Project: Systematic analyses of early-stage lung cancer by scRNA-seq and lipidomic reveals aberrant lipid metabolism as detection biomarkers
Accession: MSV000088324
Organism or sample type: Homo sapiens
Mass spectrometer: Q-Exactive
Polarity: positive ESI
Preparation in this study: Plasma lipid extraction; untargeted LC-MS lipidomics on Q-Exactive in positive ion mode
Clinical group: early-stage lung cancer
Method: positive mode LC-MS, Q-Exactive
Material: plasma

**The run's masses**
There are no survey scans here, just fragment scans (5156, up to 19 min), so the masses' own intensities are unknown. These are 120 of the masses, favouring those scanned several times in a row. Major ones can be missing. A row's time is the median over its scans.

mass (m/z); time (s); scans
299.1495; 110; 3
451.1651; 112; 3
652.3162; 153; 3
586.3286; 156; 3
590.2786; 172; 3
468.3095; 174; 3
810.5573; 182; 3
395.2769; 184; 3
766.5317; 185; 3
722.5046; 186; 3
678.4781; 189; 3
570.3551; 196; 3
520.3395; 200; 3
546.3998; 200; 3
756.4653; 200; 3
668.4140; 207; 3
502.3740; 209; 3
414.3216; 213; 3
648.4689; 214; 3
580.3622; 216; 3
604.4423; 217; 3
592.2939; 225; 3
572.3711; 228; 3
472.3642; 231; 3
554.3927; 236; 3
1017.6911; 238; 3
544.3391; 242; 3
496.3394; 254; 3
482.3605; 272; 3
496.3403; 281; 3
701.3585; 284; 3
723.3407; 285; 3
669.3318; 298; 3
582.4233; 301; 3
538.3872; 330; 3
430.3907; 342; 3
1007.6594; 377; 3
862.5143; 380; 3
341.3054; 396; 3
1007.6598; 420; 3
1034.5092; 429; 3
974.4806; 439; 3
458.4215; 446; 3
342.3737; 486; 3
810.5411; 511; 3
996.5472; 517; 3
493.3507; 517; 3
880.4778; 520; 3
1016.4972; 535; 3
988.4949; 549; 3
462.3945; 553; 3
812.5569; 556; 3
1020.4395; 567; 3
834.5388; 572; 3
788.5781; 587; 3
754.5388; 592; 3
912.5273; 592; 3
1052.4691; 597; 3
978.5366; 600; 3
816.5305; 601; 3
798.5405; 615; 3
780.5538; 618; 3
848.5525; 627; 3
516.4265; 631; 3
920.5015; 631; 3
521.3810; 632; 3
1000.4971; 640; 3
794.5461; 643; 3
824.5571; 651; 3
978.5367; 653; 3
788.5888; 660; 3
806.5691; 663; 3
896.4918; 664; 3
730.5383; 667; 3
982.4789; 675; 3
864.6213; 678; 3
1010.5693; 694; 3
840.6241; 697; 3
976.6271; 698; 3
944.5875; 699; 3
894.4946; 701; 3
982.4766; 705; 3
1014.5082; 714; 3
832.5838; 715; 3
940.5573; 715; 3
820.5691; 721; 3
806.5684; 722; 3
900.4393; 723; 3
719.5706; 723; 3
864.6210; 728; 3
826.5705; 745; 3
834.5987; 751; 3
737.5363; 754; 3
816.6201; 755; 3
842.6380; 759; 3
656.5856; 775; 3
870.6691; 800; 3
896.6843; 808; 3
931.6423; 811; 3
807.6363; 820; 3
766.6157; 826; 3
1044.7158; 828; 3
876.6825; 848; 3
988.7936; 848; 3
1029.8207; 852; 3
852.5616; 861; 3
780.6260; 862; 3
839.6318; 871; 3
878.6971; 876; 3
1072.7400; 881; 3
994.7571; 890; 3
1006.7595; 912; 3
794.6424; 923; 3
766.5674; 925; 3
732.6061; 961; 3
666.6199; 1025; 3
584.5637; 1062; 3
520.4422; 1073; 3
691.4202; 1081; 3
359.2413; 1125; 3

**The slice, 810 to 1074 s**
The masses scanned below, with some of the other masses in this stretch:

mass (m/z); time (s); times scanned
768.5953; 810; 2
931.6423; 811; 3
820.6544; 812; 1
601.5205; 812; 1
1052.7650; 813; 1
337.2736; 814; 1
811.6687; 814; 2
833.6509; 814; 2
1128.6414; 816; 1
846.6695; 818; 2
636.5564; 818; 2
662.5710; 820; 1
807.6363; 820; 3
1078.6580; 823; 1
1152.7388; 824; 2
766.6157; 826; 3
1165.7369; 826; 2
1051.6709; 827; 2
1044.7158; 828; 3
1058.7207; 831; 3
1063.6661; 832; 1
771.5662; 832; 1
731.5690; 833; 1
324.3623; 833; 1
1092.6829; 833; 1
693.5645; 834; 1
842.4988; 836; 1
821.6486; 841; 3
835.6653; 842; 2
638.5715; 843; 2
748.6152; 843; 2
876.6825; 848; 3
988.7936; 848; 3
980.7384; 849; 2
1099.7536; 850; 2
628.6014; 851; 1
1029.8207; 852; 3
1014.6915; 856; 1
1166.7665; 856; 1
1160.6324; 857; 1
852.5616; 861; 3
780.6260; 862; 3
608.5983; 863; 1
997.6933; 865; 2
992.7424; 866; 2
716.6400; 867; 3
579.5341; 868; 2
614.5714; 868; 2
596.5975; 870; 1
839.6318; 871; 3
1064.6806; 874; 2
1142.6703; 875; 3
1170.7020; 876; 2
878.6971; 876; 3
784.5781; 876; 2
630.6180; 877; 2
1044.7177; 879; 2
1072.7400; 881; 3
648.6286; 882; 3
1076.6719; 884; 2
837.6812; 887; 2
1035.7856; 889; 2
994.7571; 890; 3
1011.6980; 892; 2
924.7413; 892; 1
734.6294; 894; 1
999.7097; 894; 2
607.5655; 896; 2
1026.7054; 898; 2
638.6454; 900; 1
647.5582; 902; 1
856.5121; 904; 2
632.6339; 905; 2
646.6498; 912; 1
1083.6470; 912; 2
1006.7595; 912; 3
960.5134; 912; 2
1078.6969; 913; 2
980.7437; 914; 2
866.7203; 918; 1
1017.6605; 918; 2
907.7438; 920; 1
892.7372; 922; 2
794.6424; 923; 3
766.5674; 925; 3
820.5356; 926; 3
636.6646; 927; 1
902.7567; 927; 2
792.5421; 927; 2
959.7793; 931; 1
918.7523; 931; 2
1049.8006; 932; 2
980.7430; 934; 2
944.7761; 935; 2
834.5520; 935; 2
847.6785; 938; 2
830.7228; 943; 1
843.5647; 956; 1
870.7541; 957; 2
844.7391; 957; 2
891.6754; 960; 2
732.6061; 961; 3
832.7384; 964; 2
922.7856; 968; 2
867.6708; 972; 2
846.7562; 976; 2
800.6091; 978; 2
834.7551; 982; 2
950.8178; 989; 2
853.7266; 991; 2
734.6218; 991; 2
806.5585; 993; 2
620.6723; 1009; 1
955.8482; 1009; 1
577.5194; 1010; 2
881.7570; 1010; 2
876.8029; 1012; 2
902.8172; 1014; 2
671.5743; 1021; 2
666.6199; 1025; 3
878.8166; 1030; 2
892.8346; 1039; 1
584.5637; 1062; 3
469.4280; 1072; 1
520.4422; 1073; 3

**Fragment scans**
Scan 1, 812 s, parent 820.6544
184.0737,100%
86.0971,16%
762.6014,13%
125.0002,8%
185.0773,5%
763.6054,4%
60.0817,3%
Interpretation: Ion formula probably C47H92NNaO6P+. This ion alone may not settle the call.
Peak assignments: m/z 86.0971 C5H12N+

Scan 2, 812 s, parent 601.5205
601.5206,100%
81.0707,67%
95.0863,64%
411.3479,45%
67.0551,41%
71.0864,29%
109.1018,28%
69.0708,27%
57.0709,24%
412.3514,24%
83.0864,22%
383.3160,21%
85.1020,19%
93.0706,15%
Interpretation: Ranked ion formulas (unconfirmed): C39H69O4+ 0.77. The first would be C39H68O4 as [M+H]+. Assuming C39H69O4+: peaks explained: 411.3479 C25H47O4+, 383.3160 C23H43O4+, 109.1018 C8H13+, 95.0863 C7H11+, 93.0706 C7H9+, 85.1020 C6H13+, 83.0864 C6H11+, 81.0707 C6H9+, 71.0864 C5H11+, 69.0708 C5H9+, 67.0551 C5H7+, 57.0709 C4H9+. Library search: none.

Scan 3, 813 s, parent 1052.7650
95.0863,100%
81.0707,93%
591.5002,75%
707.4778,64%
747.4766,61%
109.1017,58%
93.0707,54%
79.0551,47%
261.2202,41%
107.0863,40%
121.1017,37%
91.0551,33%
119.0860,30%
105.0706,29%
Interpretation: Low-mass fragments fit 121.1017 C9H13+, 119.0860 C9H11+, 109.1017 C8H13+, 107.0863 C8H11+, 105.0706 C8H9+, 95.0863 C7H11+, 93.0707 C7H9+, 91.0551 C7H7+, 81.0707 C6H9+, 79.0551 C6H7+. Often a marker: 91.0551 (benzyl or tropylium); isomers are possible. No formula scored well. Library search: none.

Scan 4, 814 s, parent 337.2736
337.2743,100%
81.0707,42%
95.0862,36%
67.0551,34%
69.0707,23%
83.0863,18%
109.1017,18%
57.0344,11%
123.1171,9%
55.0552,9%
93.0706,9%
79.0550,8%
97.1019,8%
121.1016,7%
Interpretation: Likely the lipid MG 18:2 (C21H38O4, [M+H-H2O]+).
Peak assignments: m/z 55.0552 C4H7+ | m/z 57.0344 C3H5O+ | m/z 67.0551 C5H7+ | m/z 69.0707 C5H9+ | m/z 79.0550 C6H7+ | m/z 81.0707 C6H9+ | m/z 83.0863 C6H11+ | m/z 93.0706 C7H9+ | m/z 95.0862 C7H11+ | m/z 97.1019 C7H13+ | m/z 109.1017 C8H13+ | m/z 121.1016 C9H13+ | m/z 123.1171 C9H15+ | m/z 337.2743 precursor

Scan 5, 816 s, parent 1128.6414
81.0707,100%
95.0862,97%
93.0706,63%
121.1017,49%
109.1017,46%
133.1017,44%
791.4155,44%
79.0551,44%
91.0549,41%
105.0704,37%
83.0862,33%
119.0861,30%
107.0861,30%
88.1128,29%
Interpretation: Low-mass fragments fit 133.1017 C10H13+, 121.1017 C9H13+, 119.0861 C9H11+, 109.1017 C8H13+, 107.0861 C8H11+, 105.0704 C8H9+, 95.0862 C7H11+, 93.0706 C7H9+, 91.0549 C7H7+, 88.1128 C5H14N+, 83.0862 C6H11+, 81.0707 C6H9+, 79.0551 C6H7+. Often a marker: 91.0549 (benzyl or tropylium); isomers are possible. No formula scored well. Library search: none.

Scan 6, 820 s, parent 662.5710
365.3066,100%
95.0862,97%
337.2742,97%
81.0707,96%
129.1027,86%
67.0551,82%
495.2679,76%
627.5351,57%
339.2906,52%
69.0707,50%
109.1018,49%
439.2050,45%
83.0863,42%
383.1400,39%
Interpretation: The ion is C41H76NO5+.
Peak assignments: m/z 67.0551 C5H7+ | m/z 69.0707 C5H9+ | m/z 81.0707 C6H9+ | m/z 83.0863 C6H11+ | m/z 95.0862 C7H11+ | m/z 109.1018 C8H13+ | m/z 337.2742 C21H37O3+ | m/z 339.2906 C21H39O3+ | m/z 365.3066 C23H41O3+ | m/z 627.5351 C41H71O4+

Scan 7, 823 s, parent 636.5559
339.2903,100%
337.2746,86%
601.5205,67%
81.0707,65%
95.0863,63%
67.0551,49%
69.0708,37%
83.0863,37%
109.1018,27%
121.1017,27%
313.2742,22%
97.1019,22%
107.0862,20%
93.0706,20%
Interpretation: The ion is C39H74NO5+.
Peak assignments: m/z 67.0551 C5H7+ | m/z 69.0708 C5H9+ | m/z 81.0707 C6H9+ | m/z 83.0863 C6H11+ | m/z 93.0706 C7H9+ | m/z 95.0863 C7H11+ | m/z 97.1019 C7H13+ | m/z 107.0862 C8H11+ | m/z 109.1018 C8H13+ | m/z 121.1017 C9H13+ | m/z 313.2742 C19H37O3+ | m/z 337.2746 C21H37O3+ | m/z 339.2903 C21H39O3+ | m/z 601.5205 C39H69O4+

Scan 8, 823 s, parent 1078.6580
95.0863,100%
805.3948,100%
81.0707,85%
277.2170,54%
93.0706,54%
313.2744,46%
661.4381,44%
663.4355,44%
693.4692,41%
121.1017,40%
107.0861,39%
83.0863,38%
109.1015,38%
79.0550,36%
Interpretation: Low-mass fragments fit 121.1017 C9H13+, 109.1015 C8H13+, 107.0861 C8H11+, 95.0863 C7H11+, 93.0706 C7H9+, 83.0863 C6H11+, 81.0707 C6H9+, 79.0550 C6H7+. No formula scored well. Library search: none.

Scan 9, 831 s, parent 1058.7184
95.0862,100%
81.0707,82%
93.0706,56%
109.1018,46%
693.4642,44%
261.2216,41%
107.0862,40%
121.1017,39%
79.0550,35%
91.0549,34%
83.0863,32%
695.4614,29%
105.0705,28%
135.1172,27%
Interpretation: Low-mass fragments fit 135.1172 C10H15+, 121.1017 C9H13+, 109.1018 C8H13+, 107.0862 C8H11+, 105.0705 C8H9+, 95.0862 C7H11+, 93.0706 C7H9+, 91.0549 C7H7+, 83.0863 C6H11+, 81.0707 C6H9+, 79.0550 C6H7+. Often a marker: 91.0549 (benzyl or tropylium); isomers are possible. No formula scored well. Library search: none.

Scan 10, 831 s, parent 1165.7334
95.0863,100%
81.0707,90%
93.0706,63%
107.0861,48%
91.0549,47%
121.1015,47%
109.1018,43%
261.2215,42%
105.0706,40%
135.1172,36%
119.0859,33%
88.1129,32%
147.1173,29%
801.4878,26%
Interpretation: Low-mass fragments fit 147.1173 C11H15+, 135.1172 C10H15+, 121.1015 C9H13+, 119.0859 C9H11+, 109.1018 C8H13+, 107.0861 C8H11+, 105.0706 C8H9+, 95.0863 C7H11+, 93.0706 C7H9+, 91.0549 C7H7+, 88.1129 C5H14N+, 81.0707 C6H9+. Often a marker: 91.0549 (benzyl or tropylium); isomers are possible. No formula scored well. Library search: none.

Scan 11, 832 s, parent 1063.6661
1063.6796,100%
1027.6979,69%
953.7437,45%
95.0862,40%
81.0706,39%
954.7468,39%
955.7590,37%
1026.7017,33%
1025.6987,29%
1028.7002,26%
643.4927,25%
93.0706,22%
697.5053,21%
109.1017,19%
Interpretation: Neutral losses: HCl to 1027.6979. Low-mass fragments fit 109.1017 C8H13+, 95.0862 C7H11+, 93.0706 C7H9+, 81.0706 C6H9+. No formula scored well. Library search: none.

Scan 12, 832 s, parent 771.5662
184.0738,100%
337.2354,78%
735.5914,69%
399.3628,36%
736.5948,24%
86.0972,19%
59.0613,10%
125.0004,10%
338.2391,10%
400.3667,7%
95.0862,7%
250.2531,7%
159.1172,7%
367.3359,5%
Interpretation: Neutral losses: HCl to 735.5914. Low-mass fragments fit 95.0862 C7H11+, 86.0972 C5H12N+, 59.0613 C2H7N2+. No formula scored well. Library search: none.

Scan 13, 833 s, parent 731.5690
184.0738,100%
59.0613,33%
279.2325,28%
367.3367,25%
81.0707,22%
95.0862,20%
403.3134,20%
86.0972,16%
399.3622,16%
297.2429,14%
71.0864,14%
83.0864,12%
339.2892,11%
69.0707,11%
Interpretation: Likely the lipid SM 35:2;O3 (C40H79N2O7P, [M+H]+). A better scan would help confirm this.
Peak assignments: m/z 59.0613 C2H7N2+ | m/z 69.0707 C5H9+ | m/z 71.0864 C5H11+ | m/z 81.0707 C6H9+ | m/z 83.0864 C6H11+ | m/z 86.0972 C5H12N+ | m/z 95.0862 C7H11+ | m/z 279.2325 C18H31O2+ | m/z 297.2429 C18H33O3+ | m/z 339.2892 C21H39O3+ | m/z 403.3134 C21H44N2O3P+

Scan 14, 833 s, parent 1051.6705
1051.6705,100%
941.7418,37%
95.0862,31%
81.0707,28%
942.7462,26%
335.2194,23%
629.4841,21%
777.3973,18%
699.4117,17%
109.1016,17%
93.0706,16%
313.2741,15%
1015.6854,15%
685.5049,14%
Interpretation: Low-mass fragments fit 109.1016 C8H13+, 95.0862 C7H11+, 93.0706 C7H9+, 81.0707 C6H9+. No formula scored well. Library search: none.

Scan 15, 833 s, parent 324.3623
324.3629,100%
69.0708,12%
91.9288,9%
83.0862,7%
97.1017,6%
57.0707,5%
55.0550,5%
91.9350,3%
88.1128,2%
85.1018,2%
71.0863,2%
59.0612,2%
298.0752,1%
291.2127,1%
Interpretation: Ion C22H46N+, likely [M+H]+ of C22H45N; structure open.
Peak assignments: m/z 55.0550 C4H7+ | m/z 57.0707 C4H9+ | m/z 69.0708 C5H9+ | m/z 71.0863 C5H11+ | m/z 83.0862 C6H11+ | m/z 85.1018 C6H13+ | m/z 88.1128 C5H14N+ | m/z 97.1017 C7H13+ | m/z 324.3629 precursor
Possible structures for C22H45N [M+H]+ (probability): docos-9-en-1-amine, CCCCCCCCCCCCC=CCCCCCCCCN 23% | CCCCCCCCCCCCCCCCC1CCCC(C)N1 (in silico) 7% | something else 70%

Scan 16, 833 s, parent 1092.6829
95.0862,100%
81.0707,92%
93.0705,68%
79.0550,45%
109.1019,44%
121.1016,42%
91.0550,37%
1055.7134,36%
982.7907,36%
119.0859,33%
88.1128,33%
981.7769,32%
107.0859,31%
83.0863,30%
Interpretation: Low-mass fragments fit 121.1016 C9H13+, 119.0859 C9H11+, 109.1019 C8H13+, 107.0859 C8H11+, 95.0862 C7H11+, 93.0705 C7H9+, 91.0550 C7H7+, 88.1128 C5H14N+, 83.0863 C6H11+, 81.0707 C6H9+, 79.0550 C6H7+. Often a marker: 91.0550 (benzyl or tropylium); isomers are possible. No formula scored well. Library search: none.

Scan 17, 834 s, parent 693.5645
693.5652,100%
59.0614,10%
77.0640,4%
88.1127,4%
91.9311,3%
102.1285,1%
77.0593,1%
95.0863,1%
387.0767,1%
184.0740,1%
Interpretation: The ion is C40H78NaO7+. This ion alone may not settle the call.

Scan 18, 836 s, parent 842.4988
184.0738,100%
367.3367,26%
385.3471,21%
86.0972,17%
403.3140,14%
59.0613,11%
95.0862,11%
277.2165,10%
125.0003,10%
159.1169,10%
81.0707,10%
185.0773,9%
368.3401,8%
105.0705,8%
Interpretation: Low-mass fragments fit 105.0705 C8H9+, 95.0862 C7H11+, 86.0972 C5H12N+, 81.0707 C6H9+, 59.0613 C2H7N2+. No formula scored well. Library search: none.

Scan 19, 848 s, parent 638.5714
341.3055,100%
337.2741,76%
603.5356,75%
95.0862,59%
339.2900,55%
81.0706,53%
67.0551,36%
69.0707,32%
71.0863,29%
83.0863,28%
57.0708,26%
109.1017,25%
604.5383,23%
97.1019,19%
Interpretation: Fragments are those of a diacylglycerol. Mass fits DG 36:2, C39H72O5, as [M+NH4]+. Only the total of carbons and double bonds is known.
Peak assignments: m/z 57.0708 C4H9+ | m/z 67.0551 C5H7+ | m/z 69.0707 C5H9+ | m/z 71.0863 C5H11+ | m/z 81.0706 C6H9+ | m/z 83.0863 C6H11+ | m/z 95.0862 C7H11+ | m/z 97.1019 C7H13+ | m/z 109.1017 C8H13+ | m/z 337.2741 C21H37O3+ | m/z 339.2900 C21H39O3+ | m/z 341.3055 C21H41O3+ | m/z 603.5356 C39H71O4+

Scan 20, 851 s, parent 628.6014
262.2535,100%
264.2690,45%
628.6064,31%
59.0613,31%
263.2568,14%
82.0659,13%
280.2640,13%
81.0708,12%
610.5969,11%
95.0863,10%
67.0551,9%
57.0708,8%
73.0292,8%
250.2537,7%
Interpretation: Fragments are those of a ceramide. Mass fits Cer 42:3;O2, C42H79NO3, as [M+H-H2O]+. Sum composition; the individual chains are not resolved.
Peak assignments: m/z 57.0708 C4H9+ | m/z 67.0551 C5H7+ | m/z 73.0292 C3H5O2+ | m/z 81.0708 C6H9+ | m/z 82.0659 C5H8N+ | m/z 95.0863 C7H11+ | m/z 250.2537 C17H32N+ | m/z 262.2535 C18H32N+ | m/z 264.2690 C18H34N+ | m/z 280.2640 C18H34NO+ | m/z 610.5969 C42H76NO+ | m/z 628.6064 precursor

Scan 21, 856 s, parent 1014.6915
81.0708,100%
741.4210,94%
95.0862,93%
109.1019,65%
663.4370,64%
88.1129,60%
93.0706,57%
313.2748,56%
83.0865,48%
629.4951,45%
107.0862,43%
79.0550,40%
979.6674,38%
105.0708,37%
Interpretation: Low-mass fragments fit 109.1019 C8H13+, 107.0862 C8H11+, 105.0708 C8H9+, 95.0862 C7H11+, 93.0706 C7H9+, 88.1129 C5H14N+, 83.0865 C6H11+, 81.0708 C6H9+, 79.0550 C6H7+. No formula scored well. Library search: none.

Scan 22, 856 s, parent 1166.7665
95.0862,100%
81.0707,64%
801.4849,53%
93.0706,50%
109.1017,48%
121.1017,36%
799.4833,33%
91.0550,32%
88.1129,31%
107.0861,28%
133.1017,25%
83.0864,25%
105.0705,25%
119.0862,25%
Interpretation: Low-mass fragments fit 133.1017 C10H13+, 121.1017 C9H13+, 119.0862 C9H11+, 109.1017 C8H13+, 107.0861 C8H11+, 105.0705 C8H9+, 95.0862 C7H11+, 93.0706 C7H9+, 91.0550 C7H7+, 88.1129 C5H14N+, 83.0864 C6H11+, 81.0707 C6H9+. Often a marker: 91.0550 (benzyl or tropylium); isomers are possible. No formula scored well. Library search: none.

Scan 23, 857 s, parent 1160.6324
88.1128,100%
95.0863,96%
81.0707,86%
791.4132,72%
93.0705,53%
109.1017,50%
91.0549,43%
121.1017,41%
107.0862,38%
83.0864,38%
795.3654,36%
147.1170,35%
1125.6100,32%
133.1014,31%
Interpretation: Low-mass fragments fit 133.1014 C10H13+, 121.1017 C9H13+, 109.1017 C8H13+, 107.0862 C8H11+, 95.0863 C7H11+, 93.0705 C7H9+, 91.0549 C7H7+, 88.1128 C5H14N+, 83.0864 C6H11+, 81.0707 C6H9+. Often a marker: 91.0549 (benzyl or tropylium); isomers are possible. No formula scored well. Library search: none.

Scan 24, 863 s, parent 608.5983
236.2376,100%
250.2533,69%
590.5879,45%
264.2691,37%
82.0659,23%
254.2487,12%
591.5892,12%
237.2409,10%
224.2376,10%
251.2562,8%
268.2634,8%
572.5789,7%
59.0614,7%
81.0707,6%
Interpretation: ceramide; Cer 39:1;O2; C39H77NO3; [M+H]+. Only the total of carbons and double bonds is known.
Peak assignments: m/z 81.0707 C6H9+ | m/z 82.0659 C5H8N+ | m/z 224.2376 C15H30N+ | m/z 236.2376 C16H30N+ | m/z 250.2533 C17H32N+ | m/z 254.2487 C16H32NO+ | m/z 264.2691 C18H34N+ | m/z 268.2634 C17H34NO+ | m/z 572.5789 C39H74NO+ | m/z 590.5879 C39H76NO2+

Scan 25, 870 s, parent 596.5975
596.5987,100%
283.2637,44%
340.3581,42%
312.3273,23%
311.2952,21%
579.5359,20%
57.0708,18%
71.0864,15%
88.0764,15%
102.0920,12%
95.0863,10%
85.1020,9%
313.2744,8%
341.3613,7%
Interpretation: The ion is C38H78NO3+. Likely class: Fatty Acyls.
Peak assignments: m/z 57.0708 C4H9+ | m/z 71.0864 C5H11+ | m/z 85.1020 C6H13+ | m/z 95.0863 C7H11+ | m/z 283.2637 C18H35O2+ | m/z 311.2952 C20H39O2+ | m/z 312.3273 C20H42NO+ | m/z 313.2744 C19H37O3+ | m/z 340.3581 C22H46NO+ | m/z 596.5987 precursor

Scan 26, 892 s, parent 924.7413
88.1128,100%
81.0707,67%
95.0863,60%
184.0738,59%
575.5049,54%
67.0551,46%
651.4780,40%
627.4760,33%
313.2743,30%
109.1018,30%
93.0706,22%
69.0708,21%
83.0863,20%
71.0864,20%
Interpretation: [M+H]+ of PC 46:3, C54H102NO8P (rule-based lipid annotation).
Peak assignments: m/z 67.0551 C5H7+ | m/z 69.0708 C5H9+ | m/z 71.0864 C5H11+ | m/z 81.0707 C6H9+ | m/z 83.0863 C6H11+ | m/z 88.1128 C5H14N+ | m/z 93.0706 C7H9+ | m/z 95.0863 C7H11+ | m/z 109.1018 C8H13+ | m/z 313.2743 C19H37O3+ | m/z 575.5049 C37H67O4+ | m/z 627.4760 C36H68O6P+ | m/z 651.4780 C38H68O6P+

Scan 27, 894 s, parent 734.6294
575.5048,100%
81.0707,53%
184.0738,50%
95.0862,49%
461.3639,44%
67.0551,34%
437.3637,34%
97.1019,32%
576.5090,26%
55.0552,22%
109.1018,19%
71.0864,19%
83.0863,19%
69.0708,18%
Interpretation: Lipid: TG 42:3 (C45H80O6, [M+NH4]+). Sum composition; the individual chains are not resolved.
Peak assignments: m/z 55.0552 C4H7+ | m/z 67.0551 C5H7+ | m/z 69.0708 C5H9+ | m/z 71.0864 C5H11+ | m/z 81.0707 C6H9+ | m/z 83.0863 C6H11+ | m/z 95.0862 C7H11+ | m/z 97.1019 C7H13+ | m/z 109.1018 C8H13+ | m/z 437.3637 C27H49O4+ | m/z 461.3639 C29H49O4+ | m/z 575.5048 C37H67O4+

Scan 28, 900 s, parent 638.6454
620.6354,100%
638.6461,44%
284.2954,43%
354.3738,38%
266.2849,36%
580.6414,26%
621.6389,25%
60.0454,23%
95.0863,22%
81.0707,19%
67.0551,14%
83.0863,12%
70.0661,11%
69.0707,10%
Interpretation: A weak lead: Cer 41:0;O2, C41H83NO3, [M+H]+.
Peak assignments: m/z 60.0454 C2H6NO+ | m/z 67.0551 C5H7+ | m/z 69.0707 C5H9+ | m/z 70.0661 C4H8N+ | m/z 81.0707 C6H9+ | m/z 83.0863 C6H11+ | m/z 95.0863 C7H11+ | m/z 266.2849 C18H36N+ | m/z 284.2954 C18H38NO+ | m/z 354.3738 C23H48NO+ | m/z 580.6414 C39H82NO+ | m/z 620.6354 C41H82NO2+ | m/z 638.6461 precursor

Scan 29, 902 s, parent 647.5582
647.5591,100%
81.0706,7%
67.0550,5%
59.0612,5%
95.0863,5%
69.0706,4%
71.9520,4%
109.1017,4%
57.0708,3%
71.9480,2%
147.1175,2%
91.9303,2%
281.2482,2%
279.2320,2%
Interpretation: Ion formula probably C39H76NaO5+.
Peak assignments: m/z 57.0708 C4H9+ | m/z 67.0550 C5H7+ | m/z 69.0706 C5H9+ | m/z 81.0706 C6H9+ | m/z 95.0863 C7H11+ | m/z 109.1017 C8H13+ | m/z 147.1175 C11H15+ | m/z 647.5591 precursor

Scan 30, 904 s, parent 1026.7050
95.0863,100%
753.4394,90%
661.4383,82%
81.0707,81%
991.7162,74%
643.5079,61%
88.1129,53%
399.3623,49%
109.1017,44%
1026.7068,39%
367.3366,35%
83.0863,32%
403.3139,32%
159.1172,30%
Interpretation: Low-mass fragments fit 109.1017 C8H13+, 95.0863 C7H11+, 88.1129 C5H14N+, 83.0863 C6H11+, 81.0707 C6H9+. No formula scored well. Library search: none.

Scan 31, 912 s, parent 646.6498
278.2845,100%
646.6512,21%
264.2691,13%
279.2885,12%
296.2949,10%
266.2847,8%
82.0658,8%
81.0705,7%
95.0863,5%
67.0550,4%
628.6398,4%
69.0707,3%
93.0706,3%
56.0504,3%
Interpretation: The ion is C43H84NO2+.
Peak assignments: m/z 67.0550 C5H7+ | m/z 81.0705 C6H9+ | m/z 82.0658 C5H8N+ | m/z 95.0863 C7H11+ | m/z 264.2691 C18H34N+ | m/z 266.2847 C18H36N+ | m/z 278.2845 C19H36N+ | m/z 296.2949 C19H38NO+ | m/z 646.6512 precursor

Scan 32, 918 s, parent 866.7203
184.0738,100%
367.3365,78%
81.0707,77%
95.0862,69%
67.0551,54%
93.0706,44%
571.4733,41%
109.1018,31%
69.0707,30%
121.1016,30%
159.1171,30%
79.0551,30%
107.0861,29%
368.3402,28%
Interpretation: The ion is best explained as C55H96NO6+.
Peak assignments: m/z 67.0551 C5H7+ | m/z 69.0707 C5H9+ | m/z 79.0551 C6H7+ | m/z 81.0707 C6H9+ | m/z 93.0706 C7H9+ | m/z 95.0862 C7H11+ | m/z 107.0861 C8H11+ | m/z 109.1018 C8H13+ | m/z 121.1016 C9H13+ | m/z 159.1171 C12H15+ | m/z 367.3365 C27H43+ | m/z 571.4733 C37H63O4+

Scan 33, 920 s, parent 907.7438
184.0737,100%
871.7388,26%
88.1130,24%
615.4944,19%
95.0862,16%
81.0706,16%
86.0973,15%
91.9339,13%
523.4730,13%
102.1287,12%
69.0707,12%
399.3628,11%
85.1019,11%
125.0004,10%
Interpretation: Low-mass fragments fit 102.1287 C6H16N+, 95.0862 C7H11+, 88.1130 C5H14N+, 86.0973 C5H12N+, 85.1019 C6H13+, 81.0706 C6H9+, 69.0707 C5H9+. No formula scored well. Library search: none.

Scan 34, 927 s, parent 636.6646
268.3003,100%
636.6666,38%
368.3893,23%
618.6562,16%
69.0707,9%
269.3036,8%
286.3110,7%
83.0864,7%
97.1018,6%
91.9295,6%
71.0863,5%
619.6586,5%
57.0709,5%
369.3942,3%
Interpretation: The ion is C42H86NO2+.
Peak assignments: m/z 57.0709 C4H9+ | m/z 69.0707 C5H9+ | m/z 71.0863 C5H11+ | m/z 83.0864 C6H11+ | m/z 97.1018 C7H13+ | m/z 268.3003 C18H38N+ | m/z 286.3110 C18H40NO+ | m/z 368.3893 C24H50NO+ | m/z 618.6562 C42H84NO+ | m/z 636.6666 precursor

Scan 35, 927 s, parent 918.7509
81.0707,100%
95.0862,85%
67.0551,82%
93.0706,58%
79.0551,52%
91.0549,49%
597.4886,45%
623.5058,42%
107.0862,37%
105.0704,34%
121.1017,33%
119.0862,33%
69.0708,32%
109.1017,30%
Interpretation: The ion is C59H100NO6+.
Peak assignments: m/z 67.0551 C5H7+ | m/z 69.0708 C5H9+ | m/z 79.0551 C6H7+ | m/z 81.0707 C6H9+ | m/z 91.0549 C7H7+ | m/z 93.0706 C7H9+ | m/z 95.0862 C7H11+ | m/z 105.0704 C8H9+ | m/z 107.0862 C8H11+ | m/z 109.1017 C8H13+ | m/z 119.0862 C9H11+ | m/z 121.1017 C9H13+ | m/z 597.4886 C39H65O4+ | m/z 623.5058 C41H67O4+

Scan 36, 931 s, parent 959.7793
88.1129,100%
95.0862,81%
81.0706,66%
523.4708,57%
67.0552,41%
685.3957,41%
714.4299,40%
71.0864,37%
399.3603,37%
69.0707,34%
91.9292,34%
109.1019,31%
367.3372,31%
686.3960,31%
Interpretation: The ion is C61H103N2O6+. This ion alone may not settle the call.
Peak assignments: m/z 67.0552 C5H7+ | m/z 69.0707 C5H9+ | m/z 71.0864 C5H11+ | m/z 81.0706 C6H9+ | m/z 88.1129 C5H14N+ | m/z 95.0862 C7H11+ | m/z 109.1019 C8H13+ | m/z 367.3372 C27H43+ | m/z 399.3603 C23H47N2O3+

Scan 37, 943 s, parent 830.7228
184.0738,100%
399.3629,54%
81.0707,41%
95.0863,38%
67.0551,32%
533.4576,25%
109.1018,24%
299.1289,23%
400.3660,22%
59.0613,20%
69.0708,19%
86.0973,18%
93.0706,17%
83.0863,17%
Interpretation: Level 4: C52H96NO6+.
Peak assignments: m/z 67.0551 C5H7+ | m/z 69.0708 C5H9+ | m/z 81.0707 C6H9+ | m/z 83.0863 C6H11+ | m/z 86.0973 C5H12N+ | m/z 93.0706 C7H9+ | m/z 95.0863 C7H11+ | m/z 109.1018 C8H13+ | m/z 299.1289 C18H19O4+ | m/z 399.3629 C28H47O+ | m/z 533.4576 C34H61O4+

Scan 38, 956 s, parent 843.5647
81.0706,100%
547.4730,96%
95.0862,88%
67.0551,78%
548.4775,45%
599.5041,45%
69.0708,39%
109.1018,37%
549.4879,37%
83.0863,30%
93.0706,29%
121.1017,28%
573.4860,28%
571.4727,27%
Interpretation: Ion formula probably C48H80N2O8P+. This ion alone may not settle the call.
Peak assignments: m/z 67.0551 C5H7+ | m/z 69.0708 C5H9+ | m/z 81.0706 C6H9+ | m/z 83.0863 C6H11+ | m/z 93.0706 C7H9+ | m/z 95.0862 C7H11+ | m/z 109.1018 C8H13+ | m/z 121.1017 C9H13+

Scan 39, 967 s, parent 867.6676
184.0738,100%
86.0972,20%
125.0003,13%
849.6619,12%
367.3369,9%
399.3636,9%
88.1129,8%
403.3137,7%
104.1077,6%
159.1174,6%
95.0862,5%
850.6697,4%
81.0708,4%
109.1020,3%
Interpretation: Neutral losses: H2O to 849.6619. Low-mass fragments fit 159.1174 C12H15+, 104.1077 C5H14NO+, 88.1129 C5H14N+, 86.0972 C5H12N+. No formula scored well. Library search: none.

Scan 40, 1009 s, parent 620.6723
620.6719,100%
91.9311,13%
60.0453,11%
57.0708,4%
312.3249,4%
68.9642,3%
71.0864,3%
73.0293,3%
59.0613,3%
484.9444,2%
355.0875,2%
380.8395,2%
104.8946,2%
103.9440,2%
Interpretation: Low-mass fragments fit 73.0293 C3H5O2+, 71.0864 C5H11+, 60.0453 C2H6NO+, 59.0613 C2H7N2+, 57.0708 C4H9+. No formula scored well. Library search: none.

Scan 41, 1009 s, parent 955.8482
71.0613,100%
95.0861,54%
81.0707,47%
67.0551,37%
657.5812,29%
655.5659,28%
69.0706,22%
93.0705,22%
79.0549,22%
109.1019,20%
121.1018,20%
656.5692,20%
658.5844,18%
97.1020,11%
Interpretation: Ion formula probably C60H111N2O6+. This ion alone may not settle the call.
Peak assignments: m/z 67.0551 C5H7+ | m/z 69.0706 C5H9+ | m/z 71.0613 C3H7N2+ | m/z 79.0549 C6H7+ | m/z 81.0707 C6H9+ | m/z 93.0705 C7H9+ | m/z 95.0861 C7H11+ | m/z 97.1020 C7H13+ | m/z 109.1019 C8H13+ | m/z 121.1018 C9H13+ | m/z 656.5692 C42H74NO4+ | m/z 658.5844 C42H76NO4+

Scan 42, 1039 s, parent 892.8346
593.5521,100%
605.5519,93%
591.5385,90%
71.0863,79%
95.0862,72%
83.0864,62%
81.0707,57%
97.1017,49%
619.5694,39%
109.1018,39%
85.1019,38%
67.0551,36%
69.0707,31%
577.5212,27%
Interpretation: The ion is C56H110NO6+. A better scan would help confirm this.
Peak assignments: m/z 67.0551 C5H7+ | m/z 69.0707 C5H9+ | m/z 71.0863 C5H11+ | m/z 81.0707 C6H9+ | m/z 83.0864 C6H11+ | m/z 85.1019 C6H13+ | m/z 95.0862 C7H11+ | m/z 97.1017 C7H13+ | m/z 109.1018 C8H13+ | m/z 577.5212 C37H69O4+ | m/z 591.5385 C38H71O4+ | m/z 593.5521 C38H73O4+ | m/z 605.5519 C39H73O4+ | m/z 619.5694 C40H75O4+

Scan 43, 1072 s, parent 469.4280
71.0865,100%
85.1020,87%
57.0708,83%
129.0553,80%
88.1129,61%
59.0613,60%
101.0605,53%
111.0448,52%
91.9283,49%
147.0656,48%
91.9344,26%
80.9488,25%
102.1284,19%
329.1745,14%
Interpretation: Low-mass fragments fit 102.1284 C6H16N+, 88.1129 C5H14N+, 85.1020 C6H13+, 71.0865 C5H11+, 59.0613 C2H7N2+, 57.0708 C4H9+. No formula scored well. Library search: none.

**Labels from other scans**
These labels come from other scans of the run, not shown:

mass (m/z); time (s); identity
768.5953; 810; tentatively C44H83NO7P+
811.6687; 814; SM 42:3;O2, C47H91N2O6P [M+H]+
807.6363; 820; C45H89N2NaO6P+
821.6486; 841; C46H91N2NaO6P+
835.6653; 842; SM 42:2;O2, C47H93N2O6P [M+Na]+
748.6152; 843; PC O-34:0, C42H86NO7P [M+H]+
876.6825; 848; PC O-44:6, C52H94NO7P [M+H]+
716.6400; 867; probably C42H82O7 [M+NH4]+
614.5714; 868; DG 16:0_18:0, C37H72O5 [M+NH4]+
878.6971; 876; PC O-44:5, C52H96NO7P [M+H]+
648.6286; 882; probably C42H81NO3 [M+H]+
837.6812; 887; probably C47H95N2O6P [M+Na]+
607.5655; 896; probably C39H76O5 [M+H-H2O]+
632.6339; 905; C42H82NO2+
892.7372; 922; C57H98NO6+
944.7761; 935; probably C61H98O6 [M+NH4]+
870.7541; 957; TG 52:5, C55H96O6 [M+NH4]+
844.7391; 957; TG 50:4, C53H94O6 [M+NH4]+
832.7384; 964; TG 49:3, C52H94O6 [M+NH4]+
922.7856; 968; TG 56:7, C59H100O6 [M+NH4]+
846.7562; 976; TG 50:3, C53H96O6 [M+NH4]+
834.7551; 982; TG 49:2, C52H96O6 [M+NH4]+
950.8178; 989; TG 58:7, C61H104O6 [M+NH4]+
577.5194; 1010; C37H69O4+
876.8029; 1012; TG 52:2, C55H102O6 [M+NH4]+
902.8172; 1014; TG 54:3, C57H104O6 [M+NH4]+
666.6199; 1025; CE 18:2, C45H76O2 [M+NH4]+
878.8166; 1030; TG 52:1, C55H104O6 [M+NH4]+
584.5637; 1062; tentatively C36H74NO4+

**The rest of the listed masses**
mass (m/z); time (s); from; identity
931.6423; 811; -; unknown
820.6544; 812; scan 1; tentatively C47H92NNaO6P+
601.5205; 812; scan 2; unknown
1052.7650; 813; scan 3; unknown
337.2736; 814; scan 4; likely MG 18:2, C21H38O4 [M+H-H2O]+
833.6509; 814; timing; probably [M+Na]+ of the molecule that gives 811.6687 (SM 42:3;O2)
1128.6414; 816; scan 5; unknown
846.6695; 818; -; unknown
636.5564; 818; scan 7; C39H74NO5+
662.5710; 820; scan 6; C41H76NO5+
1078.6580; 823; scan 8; unknown
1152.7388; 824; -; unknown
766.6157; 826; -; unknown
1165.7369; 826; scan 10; unknown
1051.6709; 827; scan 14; unknown
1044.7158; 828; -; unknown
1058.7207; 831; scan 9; unknown
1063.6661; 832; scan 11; unknown
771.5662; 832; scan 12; unknown
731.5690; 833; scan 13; likely SM 35:2;O3, C40H79N2O7P [M+H]+
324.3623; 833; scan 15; probably C22H45N [M+H]+
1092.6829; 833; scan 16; unknown
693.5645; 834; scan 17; probably C40H78NaO7+
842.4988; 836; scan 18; unknown
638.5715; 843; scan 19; DG 36:2, C39H72O5 [M+NH4]+
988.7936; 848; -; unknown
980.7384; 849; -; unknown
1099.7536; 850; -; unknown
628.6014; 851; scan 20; Cer 42:3;O2, C42H79NO3 [M+H-H2O]+
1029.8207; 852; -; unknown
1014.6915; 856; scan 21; unknown
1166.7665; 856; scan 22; unknown
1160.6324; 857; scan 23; unknown
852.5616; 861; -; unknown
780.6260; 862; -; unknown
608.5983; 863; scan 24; Cer 39:1;O2, C39H77NO3 [M+H]+
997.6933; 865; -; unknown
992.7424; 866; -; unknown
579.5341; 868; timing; probably [M+H-H2O]+ of the molecule that gives 614.5714 (DG 16:0_18:0)
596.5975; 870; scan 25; C38H78NO3+
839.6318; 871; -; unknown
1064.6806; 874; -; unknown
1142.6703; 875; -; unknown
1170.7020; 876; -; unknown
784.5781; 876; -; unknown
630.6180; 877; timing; probably [M+H-H2O]+ of the molecule that gives 648.6286 (C42H81NO3)
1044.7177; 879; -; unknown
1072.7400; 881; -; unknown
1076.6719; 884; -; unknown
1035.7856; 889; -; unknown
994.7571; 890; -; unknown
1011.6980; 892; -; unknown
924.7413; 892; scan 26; PC 46:3, C54H102NO8P [M+H]+
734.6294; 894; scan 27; TG 42:3, C45H80O6 [M+NH4]+
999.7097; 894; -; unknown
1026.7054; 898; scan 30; unknown
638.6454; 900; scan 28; tentatively Cer 41:0;O2, C41H83NO3 [M+H]+
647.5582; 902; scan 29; tentatively C39H76NaO5+
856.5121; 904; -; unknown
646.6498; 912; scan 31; C43H84NO2+
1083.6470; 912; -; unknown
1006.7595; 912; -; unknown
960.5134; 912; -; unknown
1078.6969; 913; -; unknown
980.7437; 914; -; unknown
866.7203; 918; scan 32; C55H96NO6+
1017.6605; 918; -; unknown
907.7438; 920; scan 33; unknown
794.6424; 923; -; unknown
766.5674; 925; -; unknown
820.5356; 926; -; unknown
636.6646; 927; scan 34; C42H86NO2+
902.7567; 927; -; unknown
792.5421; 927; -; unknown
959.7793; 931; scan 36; probably C61H103N2O6+
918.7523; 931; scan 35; C59H100NO6+
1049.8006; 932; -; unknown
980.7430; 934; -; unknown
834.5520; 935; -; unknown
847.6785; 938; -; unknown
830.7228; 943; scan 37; C52H96NO6+
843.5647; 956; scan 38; tentatively C48H80N2O8P+
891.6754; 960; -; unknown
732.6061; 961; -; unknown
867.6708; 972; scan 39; unknown
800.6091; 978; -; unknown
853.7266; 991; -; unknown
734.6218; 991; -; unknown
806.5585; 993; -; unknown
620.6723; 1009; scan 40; unknown
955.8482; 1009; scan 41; tentatively C60H111N2O6+
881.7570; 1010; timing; probably [M+Na]+ of the molecule that gives 876.8029 (TG 52:2)
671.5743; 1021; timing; probably [M+Na]+ of the molecule that gives 666.6199 (CE 18:2)
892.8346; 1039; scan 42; probably C56H110NO6+
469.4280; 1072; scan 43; unknown
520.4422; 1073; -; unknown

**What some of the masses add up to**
- At 814 s, 2 masses probably come from one molecule, SM 42:3;O2 (C47H91N2O6P): 811.6687 [M+H]+ and 833.6509 [M+Na]+.
- At 868 s, 2 masses probably come from one molecule, DG 16:0_18:0 (C37H72O5): 614.5714 [M+NH4]+ and 579.5341 [M+H-H2O]+.
- At 882 s, 2 masses probably come from one molecule, C42H81NO3: 648.6286 [M+H]+ and 630.6180 [M+H-H2O]+.
- At 1012 s, 2 masses probably come from one molecule, TG 52:2 (C55H102O6): 876.8029 [M+NH4]+ and 881.7570 [M+Na]+.
- At 1025 s, 2 masses probably come from one molecule, CE 18:2 (C45H76O2): 666.6199 [M+NH4]+ and 671.5743 [M+Na]+.